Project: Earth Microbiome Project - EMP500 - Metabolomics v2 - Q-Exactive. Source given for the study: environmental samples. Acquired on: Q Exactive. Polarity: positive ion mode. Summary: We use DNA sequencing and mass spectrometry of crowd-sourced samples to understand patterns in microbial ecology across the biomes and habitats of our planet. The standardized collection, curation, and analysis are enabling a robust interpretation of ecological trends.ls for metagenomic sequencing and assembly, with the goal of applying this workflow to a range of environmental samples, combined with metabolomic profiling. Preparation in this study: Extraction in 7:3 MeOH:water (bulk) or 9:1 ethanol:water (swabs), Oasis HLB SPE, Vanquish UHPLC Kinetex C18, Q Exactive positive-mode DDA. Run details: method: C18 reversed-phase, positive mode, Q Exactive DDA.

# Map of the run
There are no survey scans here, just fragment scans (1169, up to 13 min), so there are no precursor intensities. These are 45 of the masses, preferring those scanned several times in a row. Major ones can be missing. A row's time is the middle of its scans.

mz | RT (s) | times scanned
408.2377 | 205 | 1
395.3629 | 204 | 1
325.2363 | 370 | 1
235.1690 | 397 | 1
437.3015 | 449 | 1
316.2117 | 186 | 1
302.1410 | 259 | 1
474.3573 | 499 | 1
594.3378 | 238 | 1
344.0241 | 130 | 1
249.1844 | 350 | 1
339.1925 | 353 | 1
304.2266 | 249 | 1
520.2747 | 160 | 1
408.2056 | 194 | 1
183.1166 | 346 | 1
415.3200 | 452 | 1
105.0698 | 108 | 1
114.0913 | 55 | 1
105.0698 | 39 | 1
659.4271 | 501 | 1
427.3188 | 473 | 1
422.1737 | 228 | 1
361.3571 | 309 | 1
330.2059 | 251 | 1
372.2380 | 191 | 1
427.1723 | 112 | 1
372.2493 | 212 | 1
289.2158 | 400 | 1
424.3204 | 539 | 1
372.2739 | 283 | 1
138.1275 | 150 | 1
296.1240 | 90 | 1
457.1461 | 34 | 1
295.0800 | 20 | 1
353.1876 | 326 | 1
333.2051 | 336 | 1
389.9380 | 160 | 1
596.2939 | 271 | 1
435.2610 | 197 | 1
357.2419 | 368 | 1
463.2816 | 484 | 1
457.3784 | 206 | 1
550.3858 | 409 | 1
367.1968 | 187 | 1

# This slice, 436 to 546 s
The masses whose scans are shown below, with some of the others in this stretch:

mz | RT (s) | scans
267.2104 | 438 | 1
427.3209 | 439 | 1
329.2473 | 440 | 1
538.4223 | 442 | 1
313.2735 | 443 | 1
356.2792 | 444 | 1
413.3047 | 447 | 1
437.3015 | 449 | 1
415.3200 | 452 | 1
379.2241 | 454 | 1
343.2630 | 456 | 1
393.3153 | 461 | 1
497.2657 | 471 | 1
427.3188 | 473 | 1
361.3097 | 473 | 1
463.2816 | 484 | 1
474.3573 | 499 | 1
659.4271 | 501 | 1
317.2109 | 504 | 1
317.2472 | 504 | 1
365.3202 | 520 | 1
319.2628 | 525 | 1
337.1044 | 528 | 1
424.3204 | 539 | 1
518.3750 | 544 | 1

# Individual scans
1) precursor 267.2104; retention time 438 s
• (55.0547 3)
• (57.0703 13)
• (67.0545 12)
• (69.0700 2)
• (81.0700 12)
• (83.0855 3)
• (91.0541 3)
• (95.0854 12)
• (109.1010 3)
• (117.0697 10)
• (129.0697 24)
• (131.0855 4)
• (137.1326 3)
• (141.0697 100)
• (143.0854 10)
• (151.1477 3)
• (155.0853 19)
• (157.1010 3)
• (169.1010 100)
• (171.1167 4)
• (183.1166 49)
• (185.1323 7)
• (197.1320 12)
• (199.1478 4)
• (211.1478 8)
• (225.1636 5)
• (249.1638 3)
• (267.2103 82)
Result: Ion formula C20H27+; adduct and structure open.

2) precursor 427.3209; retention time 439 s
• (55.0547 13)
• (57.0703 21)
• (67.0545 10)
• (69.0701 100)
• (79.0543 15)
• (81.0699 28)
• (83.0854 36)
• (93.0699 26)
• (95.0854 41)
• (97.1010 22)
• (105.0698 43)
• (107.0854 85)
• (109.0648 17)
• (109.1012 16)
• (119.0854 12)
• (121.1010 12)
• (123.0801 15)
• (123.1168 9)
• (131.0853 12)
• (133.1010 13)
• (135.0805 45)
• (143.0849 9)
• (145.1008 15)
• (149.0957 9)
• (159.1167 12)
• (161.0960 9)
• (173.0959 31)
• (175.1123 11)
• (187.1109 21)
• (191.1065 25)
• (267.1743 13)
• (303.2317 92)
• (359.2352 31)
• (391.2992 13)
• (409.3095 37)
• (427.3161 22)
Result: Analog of Ergosterol peroxide (CC(C)C(C)C=CC(C)C1CCC2C1(C)CCC1C23C=CC2(CC(O)CCC12C)OO3); mass difference -2.0157, -H2. That gives C28H42O3 ([M+H]+). The link is tentative.

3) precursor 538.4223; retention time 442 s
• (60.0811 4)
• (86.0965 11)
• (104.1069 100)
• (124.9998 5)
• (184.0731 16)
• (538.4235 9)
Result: C28H61NO6P+; most likely C28H60NO6P as [M+H]+. No structure assigned. Class: Glycerophospholipids.

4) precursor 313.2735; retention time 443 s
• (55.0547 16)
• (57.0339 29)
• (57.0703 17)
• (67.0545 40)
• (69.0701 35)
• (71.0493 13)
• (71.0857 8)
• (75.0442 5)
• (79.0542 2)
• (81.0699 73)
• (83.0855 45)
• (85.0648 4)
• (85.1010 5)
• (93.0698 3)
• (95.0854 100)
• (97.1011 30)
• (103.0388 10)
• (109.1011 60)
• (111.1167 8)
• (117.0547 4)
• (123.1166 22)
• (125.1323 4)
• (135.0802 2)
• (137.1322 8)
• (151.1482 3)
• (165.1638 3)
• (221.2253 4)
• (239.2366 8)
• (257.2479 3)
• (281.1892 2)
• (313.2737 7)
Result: Fragments: 109.1011 C8H13+, 95.0854 C7H11+, 83.0855 C6H11+, 81.0699 C6H9+. C19H37O3+; most likely C19H36O3 as [M+H]+. No structure assigned. Class: Fatty Acyls.

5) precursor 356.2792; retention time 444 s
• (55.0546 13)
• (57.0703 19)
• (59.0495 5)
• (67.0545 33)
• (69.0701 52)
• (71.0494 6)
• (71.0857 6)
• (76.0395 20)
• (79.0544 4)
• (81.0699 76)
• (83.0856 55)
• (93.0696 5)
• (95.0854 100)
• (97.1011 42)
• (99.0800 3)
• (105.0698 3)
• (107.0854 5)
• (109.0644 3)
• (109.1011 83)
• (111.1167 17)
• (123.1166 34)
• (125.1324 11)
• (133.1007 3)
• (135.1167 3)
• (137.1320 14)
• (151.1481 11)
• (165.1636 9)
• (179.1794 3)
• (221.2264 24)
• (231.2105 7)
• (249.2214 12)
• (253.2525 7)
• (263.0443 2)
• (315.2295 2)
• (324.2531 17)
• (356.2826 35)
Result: Assigned product ions: 109.1011 C8H13+, 97.1011 C7H13+, 95.0854 C7H11+, 83.0856 C6H11+, 81.0699 C6H9+, 69.0701 C5H9+. Ion formula C20H38NO4+; adduct and structure open.

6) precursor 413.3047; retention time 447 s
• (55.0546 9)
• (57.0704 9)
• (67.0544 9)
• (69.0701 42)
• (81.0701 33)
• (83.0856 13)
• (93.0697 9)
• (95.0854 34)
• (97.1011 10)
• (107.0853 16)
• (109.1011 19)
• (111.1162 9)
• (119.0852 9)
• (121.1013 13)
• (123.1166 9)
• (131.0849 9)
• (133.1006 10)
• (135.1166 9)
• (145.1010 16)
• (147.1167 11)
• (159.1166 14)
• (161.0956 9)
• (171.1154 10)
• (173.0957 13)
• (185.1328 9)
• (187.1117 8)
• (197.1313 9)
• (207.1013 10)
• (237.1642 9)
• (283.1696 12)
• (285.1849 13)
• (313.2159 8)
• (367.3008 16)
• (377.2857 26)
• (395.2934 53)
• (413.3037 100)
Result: Assigned product ions: 395.2934 C27H39O2+, 69.0701 C5H9+. Ion formula C27H41O3+; adduct and structure open. Class: Steroids and steroid derivatives.

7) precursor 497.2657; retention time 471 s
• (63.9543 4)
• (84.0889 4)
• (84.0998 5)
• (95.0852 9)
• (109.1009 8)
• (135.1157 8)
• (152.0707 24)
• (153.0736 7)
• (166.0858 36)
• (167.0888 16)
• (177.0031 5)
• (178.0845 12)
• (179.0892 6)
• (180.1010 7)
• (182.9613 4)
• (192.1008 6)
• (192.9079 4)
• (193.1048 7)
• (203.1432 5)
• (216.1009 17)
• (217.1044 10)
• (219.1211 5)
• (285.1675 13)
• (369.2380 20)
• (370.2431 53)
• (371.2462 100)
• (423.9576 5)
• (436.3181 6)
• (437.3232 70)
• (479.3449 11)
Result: Fragments with one fitting formula: 152.0707 C8H10NO2+, 109.1009 C8H13+, 95.0852 C7H11+.

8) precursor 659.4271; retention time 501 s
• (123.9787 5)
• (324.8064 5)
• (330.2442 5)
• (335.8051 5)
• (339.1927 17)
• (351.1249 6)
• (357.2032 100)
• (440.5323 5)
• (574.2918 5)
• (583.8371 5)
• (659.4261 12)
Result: Best ion formula, uncertain: C40H60NaO6+.
Candidates for C40H60O6 [M+Na]+, with the chance of each: Mactraxanthin, CC(C=CC=C(C)C=CC1(O)C(C)(C)CC(O)CC1(C)O)=CC=CC=C(C)C=CC=C(C)C=CC1(O)C(C)(C)CC(O)CC1(C)O (0.12); none of these (0.88)

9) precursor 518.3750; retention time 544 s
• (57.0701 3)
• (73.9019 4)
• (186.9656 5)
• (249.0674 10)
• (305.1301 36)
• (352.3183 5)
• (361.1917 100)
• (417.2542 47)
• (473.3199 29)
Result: Tentative formulas, best first: C31H53NO3P+, score 0.21.

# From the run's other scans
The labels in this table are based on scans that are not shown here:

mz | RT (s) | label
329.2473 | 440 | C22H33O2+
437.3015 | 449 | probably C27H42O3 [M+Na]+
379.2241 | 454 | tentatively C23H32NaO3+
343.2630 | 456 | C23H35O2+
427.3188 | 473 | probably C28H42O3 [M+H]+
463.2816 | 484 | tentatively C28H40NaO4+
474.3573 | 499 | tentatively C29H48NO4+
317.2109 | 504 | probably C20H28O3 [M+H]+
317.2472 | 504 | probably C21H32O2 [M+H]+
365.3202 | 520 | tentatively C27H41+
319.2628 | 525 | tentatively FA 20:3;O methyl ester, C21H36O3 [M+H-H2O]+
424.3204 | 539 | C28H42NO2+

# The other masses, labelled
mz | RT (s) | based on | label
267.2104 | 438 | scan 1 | C20H27+
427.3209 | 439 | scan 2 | probably C28H42O3 [M+H]+
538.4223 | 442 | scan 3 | probably C28H60NO6P [M+H]+
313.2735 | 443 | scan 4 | probably C19H36O3 [M+H]+
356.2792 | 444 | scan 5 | C20H38NO4+
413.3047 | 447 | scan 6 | C27H41O3+
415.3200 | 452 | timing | probably [M+H]+ of the molecule that gives 437.3015 (C27H42O3)
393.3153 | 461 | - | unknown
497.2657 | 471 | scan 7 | unknown
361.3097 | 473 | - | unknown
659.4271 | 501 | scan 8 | tentatively C40H60NaO6+
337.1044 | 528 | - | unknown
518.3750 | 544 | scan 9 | unknown

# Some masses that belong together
- At 449 s, 2 masses probably come from one molecule, C27H42O3: 437.3015 [M+Na]+ and 415.3200 [M+H]+.